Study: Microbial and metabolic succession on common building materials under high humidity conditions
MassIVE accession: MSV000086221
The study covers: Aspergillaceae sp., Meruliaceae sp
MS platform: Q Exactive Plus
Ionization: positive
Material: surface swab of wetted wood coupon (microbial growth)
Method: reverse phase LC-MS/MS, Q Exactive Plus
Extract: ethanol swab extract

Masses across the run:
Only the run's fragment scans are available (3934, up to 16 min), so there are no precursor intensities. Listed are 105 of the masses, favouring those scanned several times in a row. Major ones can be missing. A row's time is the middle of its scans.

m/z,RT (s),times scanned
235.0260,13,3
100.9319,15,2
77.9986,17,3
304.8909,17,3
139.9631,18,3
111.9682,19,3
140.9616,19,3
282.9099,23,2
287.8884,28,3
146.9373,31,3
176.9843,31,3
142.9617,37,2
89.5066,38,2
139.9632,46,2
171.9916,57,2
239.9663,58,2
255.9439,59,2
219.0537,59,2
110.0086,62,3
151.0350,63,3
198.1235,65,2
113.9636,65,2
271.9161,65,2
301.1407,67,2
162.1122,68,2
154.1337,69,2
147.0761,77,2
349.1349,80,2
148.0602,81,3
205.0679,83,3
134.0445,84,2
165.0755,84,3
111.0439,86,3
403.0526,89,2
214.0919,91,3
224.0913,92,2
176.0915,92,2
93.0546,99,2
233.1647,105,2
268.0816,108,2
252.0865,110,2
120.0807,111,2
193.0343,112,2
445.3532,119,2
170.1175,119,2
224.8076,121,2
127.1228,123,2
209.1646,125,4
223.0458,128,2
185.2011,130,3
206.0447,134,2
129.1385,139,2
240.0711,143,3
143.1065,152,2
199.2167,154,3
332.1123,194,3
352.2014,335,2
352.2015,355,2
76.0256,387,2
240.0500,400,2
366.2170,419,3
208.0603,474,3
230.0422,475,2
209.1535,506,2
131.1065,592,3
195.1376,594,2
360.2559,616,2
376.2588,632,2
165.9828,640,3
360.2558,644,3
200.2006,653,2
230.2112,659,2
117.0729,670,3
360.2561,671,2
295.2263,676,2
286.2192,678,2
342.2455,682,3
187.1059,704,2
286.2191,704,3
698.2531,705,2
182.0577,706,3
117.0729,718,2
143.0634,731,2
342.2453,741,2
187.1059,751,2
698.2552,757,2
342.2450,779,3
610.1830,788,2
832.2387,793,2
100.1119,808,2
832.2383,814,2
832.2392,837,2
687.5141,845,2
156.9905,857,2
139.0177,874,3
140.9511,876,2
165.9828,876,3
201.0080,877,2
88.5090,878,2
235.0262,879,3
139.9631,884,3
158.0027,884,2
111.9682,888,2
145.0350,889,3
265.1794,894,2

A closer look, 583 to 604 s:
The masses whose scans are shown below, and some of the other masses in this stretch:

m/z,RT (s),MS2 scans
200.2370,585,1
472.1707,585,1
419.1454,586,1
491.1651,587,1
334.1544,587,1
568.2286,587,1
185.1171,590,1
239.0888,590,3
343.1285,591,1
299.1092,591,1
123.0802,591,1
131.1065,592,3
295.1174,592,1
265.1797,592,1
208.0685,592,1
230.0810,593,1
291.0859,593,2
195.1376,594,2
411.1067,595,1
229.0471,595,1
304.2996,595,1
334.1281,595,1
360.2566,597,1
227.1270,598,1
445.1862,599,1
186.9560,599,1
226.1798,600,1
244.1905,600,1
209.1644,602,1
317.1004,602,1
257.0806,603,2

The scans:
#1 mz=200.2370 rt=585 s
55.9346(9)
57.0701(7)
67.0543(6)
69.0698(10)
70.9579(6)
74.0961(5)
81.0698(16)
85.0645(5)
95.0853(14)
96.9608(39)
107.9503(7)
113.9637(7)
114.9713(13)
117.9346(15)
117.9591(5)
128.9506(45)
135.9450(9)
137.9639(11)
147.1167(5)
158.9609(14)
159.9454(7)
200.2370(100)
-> The ion is C13H30N+. A better scan would help confirm this.

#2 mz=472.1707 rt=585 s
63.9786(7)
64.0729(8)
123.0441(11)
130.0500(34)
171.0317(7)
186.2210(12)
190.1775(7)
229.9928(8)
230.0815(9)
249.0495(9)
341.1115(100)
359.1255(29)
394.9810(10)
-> Low-mass fragments fit 130.0500 C5H8NO3+, 123.0441 C7H7O2+. Candidate ion formulas, none certain: C19H32NNaO9P+, score 0.17. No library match.

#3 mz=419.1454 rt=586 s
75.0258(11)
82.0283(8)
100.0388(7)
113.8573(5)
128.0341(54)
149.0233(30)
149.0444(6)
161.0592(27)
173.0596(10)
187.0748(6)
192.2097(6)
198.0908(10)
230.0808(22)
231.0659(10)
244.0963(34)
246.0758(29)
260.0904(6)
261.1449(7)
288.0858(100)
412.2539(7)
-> Low-mass fragments fit 149.0444 C5H9O5+, 128.0341 C5H6NO3+, 100.0388 C4H6NO2+, 82.0283 C4H4NO+. Formula: undetermined. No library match.

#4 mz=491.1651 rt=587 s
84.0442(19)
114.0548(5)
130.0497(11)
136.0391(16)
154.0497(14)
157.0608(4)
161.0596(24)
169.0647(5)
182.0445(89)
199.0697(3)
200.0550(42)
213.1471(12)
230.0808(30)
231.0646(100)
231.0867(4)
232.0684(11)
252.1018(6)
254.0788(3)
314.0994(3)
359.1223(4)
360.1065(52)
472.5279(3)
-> Candidate ion formulas, none certain: C23H27N2O10+, score 0.57. Under C23H27N2O10+: assigned ions: 360.1065 C18H18NO7+, 252.1018 C16H14NO2+, 231.0646 C13H11O4+, 230.0808 C13H12NO3+, 200.0550 C8H10NO5+, 182.0445 C8H8NO4+, 169.0647 C12H9O+, 161.0596 C10H9O2+, 157.0608 C6H9N2O3+, 154.0497 C7H8NO3+, 136.0391 C7H6NO2+, 130.0497 C5H8NO3+, 114.0548 C5H8NO2+, 84.0442 C4H6NO+. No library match.

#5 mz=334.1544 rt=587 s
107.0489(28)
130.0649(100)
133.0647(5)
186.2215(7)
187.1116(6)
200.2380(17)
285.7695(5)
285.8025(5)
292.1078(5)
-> C20H20N3O2+; most likely C20H19N3O2 as [M+H]+. No structure assigned. Estimated probability 0.87.
Peaks:
107.0489 C7H7O+
130.0649 C9H8N+
133.0647 C9H9O+
187.1116 C13H15O+ loss of C7H5N3O
292.1078 C17H14N3O2+ loss of C3H6

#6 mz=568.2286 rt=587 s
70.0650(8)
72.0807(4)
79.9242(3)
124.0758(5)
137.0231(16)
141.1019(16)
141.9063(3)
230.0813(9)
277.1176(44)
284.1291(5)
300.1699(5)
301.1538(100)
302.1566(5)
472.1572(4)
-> Low-mass fragments fit 141.1019 C7H13N2O+, 124.0758 C7H10NO+, 70.0650 C4H8N+. Formula: undetermined. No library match.

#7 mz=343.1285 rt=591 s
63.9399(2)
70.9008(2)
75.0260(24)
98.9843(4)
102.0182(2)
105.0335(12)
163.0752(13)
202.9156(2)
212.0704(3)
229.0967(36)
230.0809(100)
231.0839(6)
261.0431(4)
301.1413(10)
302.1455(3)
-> C18H19N2O5+; most likely C18H18N2O5 as [M+H]+. No structure assigned. Estimated probability 0.78.
Peaks:
105.0335 C7H5O+
163.0752 C10H11O2+ loss of C8H8N2O3
229.0967 C13H13N2O2+ loss of C5H6O3
230.0809 C13H12NO3+ loss of C5H7NO2
Ranked candidates for C18H18N2O5 [M+H]+:
Pestalamide B, CC(CC(=O)NC(=O)c1c[nH]c(Cc2ccccc2)cc1=O)C(=O)O (0.12)
none of these (0.88)

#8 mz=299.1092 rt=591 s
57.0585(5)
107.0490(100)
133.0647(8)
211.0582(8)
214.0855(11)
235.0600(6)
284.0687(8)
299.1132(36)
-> [M+Na]+ of C12H20O7, probably Triethyl citrate, CCOC(=O)CC(O)(CC(=O)OCC)C(=O)OCC. Another ion of the same compound would help confirm this. Estimated probability 0.75.
Peaks:
107.0490 C7H7O+
133.0647 C9H9O+
211.0582 C8H12NaO5+ loss of C4H8O2
299.1132 precursor

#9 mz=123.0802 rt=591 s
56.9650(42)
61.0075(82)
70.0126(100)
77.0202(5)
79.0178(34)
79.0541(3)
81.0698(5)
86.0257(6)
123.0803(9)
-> C8H11O+; most likely C8H10O as [M+H]+. No structure assigned. Much of the strong signal is not assigned to this ion.

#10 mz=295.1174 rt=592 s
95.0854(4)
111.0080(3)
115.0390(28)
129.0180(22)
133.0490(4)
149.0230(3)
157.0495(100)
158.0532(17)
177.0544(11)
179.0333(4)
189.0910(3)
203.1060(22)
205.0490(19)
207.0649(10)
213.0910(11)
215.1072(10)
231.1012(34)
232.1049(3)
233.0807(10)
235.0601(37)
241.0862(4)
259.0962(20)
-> [M+H]+ of C15H18O6; probably 3-(2,4-dihydroxypentyl)-8-hydroxy-6-methoxyisochromen-1-one, COc1cc(O)c2c(=O)oc(CC(O)CC(C)O)cc2c1 or a near isomer. Estimated probability 0.70.
Peaks:
115.0390 C5H7O3+ loss of C10H12O3
129.0180 C5H5O4+ loss of C10H14O2
157.0495 C7H9O4+ loss of C8H10O2
177.0544 C10H9O3+ loss of C5H10O3
203.1060 C13H15O2+ loss of C2H4O4
205.0490 C11H9O4+ loss of C4H10O2
207.0649 C11H11O4+ loss of C4H8O2
213.0910 C14H13O2+
215.1072 C14H15O2+ loss of CH4O4
231.1012 C14H15O3+ loss of CH2O2 + H2O
233.0807 C13H13O4+ loss of C2H6O2
235.0601 C12H11O5+ loss of C3H8O
259.0962 C15H15O4+ loss of 2 H2O
Ranked candidates for C15H18O6 [M+H]+:
3-(2,4-dihydroxypentyl)-8-hydroxy-6-methoxyisochromen-1-one, COc1cc(O)c2c(=O)oc(CC(O)CC(C)O)cc2c1 (0.27)
none of these (0.73)

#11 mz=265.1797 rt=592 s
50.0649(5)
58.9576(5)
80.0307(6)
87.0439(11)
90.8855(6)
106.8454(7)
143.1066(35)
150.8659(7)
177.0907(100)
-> Best ion formula, uncertain: C16H25O3+. Estimated probability 0.76.
Peaks:
87.0439 C4H7O2+ loss of C12H18O
143.1066 C8H15O2+ loss of C8H10O
177.0907 C11H13O2+ loss of C5H12O

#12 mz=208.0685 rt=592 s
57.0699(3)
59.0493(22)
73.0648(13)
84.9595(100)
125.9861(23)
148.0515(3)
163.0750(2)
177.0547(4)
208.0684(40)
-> Best ion formula, uncertain: C11H11O4+. What was isolated is the M+1 isotope of that ion.

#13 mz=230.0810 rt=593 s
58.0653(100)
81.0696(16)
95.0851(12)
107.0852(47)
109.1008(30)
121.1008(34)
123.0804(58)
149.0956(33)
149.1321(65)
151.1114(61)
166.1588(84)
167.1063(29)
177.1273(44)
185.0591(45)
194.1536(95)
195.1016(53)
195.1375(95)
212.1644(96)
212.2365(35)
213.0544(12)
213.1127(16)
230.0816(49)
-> Best ion formula, uncertain: C13H12NO3+.

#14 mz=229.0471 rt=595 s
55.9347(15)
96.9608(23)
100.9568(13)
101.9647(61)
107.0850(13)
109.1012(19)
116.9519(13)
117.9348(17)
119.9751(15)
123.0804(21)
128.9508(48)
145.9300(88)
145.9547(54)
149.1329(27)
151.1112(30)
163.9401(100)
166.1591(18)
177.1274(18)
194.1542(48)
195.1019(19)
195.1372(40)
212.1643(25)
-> Best ion formula, uncertain: C11H10NaO4+. Another ion of the same compound would help confirm this. Much of the strong signal is not assigned to this ion.

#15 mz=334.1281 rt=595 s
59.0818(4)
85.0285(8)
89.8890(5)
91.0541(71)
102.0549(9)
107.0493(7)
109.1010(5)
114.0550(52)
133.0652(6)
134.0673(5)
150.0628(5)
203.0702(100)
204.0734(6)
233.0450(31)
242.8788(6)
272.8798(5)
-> Best ion formula, uncertain: C17H20NO6+. Estimated probability 0.78.
Peaks:
85.0285 C4H5O2+
91.0541 C7H7+
102.0549 C4H8NO2+
107.0493 C7H7O+
109.1010 C8H13+
114.0550 C5H8NO2+
133.0652 C9H9O+
203.0702 C12H11O3+ loss of C5H9NO3
233.0450 C12H9O5+ loss of C5H11NO

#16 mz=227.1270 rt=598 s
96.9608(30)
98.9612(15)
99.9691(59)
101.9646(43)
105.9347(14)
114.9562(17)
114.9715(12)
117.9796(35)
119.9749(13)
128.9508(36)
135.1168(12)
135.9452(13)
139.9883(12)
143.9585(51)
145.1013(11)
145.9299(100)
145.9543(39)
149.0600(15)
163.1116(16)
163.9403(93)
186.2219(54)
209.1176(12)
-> Reads as inorganic or metal-containing ion. Estimated probability 0.80.

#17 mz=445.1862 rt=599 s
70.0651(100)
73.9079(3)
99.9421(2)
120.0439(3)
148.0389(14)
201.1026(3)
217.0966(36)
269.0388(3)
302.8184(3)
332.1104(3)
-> C25H25N4O4+; most likely C25H24N4O4 as [M+H]+. No structure assigned. Estimated probability 0.77.
Peaks:
70.0651 C4H8N+
148.0389 C8H6NO2+
217.0966 C12H13N2O2+
Ranked candidates for C25H24N4O4 [M+H]+:
Psychrophilin E, CC(=O)NC1Cc2cn(c3ccccc23)C(=O)c2ccccc2N=C(O)C2CCCN2C1=O (0.49)
none of these (0.51)

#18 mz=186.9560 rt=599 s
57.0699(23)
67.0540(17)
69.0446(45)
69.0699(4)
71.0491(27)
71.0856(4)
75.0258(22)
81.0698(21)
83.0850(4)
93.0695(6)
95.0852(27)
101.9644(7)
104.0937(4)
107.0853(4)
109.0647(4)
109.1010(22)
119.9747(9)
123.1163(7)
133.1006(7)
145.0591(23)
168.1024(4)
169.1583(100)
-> Formula: undetermined. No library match.

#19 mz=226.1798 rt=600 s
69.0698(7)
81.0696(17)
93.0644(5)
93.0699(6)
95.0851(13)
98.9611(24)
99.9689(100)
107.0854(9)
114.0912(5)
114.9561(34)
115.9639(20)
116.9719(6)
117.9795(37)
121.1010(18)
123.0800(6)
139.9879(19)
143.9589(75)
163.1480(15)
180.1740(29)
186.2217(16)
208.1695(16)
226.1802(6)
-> The ion is C13H24NO2+. Much of the strong signal is not assigned to this ion.

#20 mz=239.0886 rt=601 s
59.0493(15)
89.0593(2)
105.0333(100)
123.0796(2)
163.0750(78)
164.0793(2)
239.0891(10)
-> Tentatively Lactone G (AA-DEG), O=C1CCCCC(=O)OCCOCCO1 (C10H16O5, [M+Na]+). Another ion of the same compound would help confirm this. Estimated probability 0.58.
Peaks:
59.0493 C3H7O+ loss of C7H9NaO4
105.0333 C7H5O+
163.0750 C10H11O2+
239.0891 precursor

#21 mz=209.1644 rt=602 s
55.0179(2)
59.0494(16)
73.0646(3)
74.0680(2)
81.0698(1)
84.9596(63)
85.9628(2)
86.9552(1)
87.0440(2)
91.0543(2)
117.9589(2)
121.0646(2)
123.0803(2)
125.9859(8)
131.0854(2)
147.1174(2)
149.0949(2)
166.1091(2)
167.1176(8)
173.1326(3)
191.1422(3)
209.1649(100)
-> Best ion formula, uncertain: C12H21N2O+. A better scan would help confirm this.

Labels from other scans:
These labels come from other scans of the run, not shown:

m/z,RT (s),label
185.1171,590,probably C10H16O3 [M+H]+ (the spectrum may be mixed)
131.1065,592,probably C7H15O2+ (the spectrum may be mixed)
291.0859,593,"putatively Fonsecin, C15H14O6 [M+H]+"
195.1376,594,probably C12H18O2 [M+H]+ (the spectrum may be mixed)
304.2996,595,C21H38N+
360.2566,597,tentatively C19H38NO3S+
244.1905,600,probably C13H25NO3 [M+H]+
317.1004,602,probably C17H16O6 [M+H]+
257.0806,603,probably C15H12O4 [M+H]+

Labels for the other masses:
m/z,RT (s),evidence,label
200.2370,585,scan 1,probably C13H30N+
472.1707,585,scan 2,not assigned
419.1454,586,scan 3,not assigned
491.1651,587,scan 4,not assigned
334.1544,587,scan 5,probably C20H19N3O2 [M+H]+
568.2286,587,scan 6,not assigned
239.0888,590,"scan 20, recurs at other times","tentatively Lactone G (AA-DEG), C10H16O5 [M+Na]+, usually a lab contaminant (perhaps background, or a peak's tail)"
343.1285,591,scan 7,probably C18H18N2O5 [M+H]+
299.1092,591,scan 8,"likely Triethyl citrate, C12H20O7 [M+Na]+, usually a lab contaminant"
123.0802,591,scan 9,probably C8H10O [M+H]+ (the spectrum may be mixed)
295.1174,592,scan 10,"likely 3-(2,4-dihydroxypentyl)-8-hydroxy-6-methoxyisochromen-1-one or an isomer, C15H18O6 [M+H]+"
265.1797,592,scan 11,tentatively C16H25O3+
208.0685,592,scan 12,perhaps an isotope peak of C11H11O4+
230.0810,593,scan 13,tentatively C13H12NO3+
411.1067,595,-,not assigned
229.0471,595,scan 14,tentatively C11H10NaO4+ (the spectrum may be mixed)
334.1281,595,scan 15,tentatively C17H20NO6+
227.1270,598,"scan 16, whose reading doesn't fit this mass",not assigned
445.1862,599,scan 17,probably C25H24N4O4 [M+H]+
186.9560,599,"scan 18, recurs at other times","not assigned (perhaps background, or a peak's tail)"
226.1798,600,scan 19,probably C13H24NO2+ (the spectrum may be mixed)
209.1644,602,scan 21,tentatively C12H21N2O+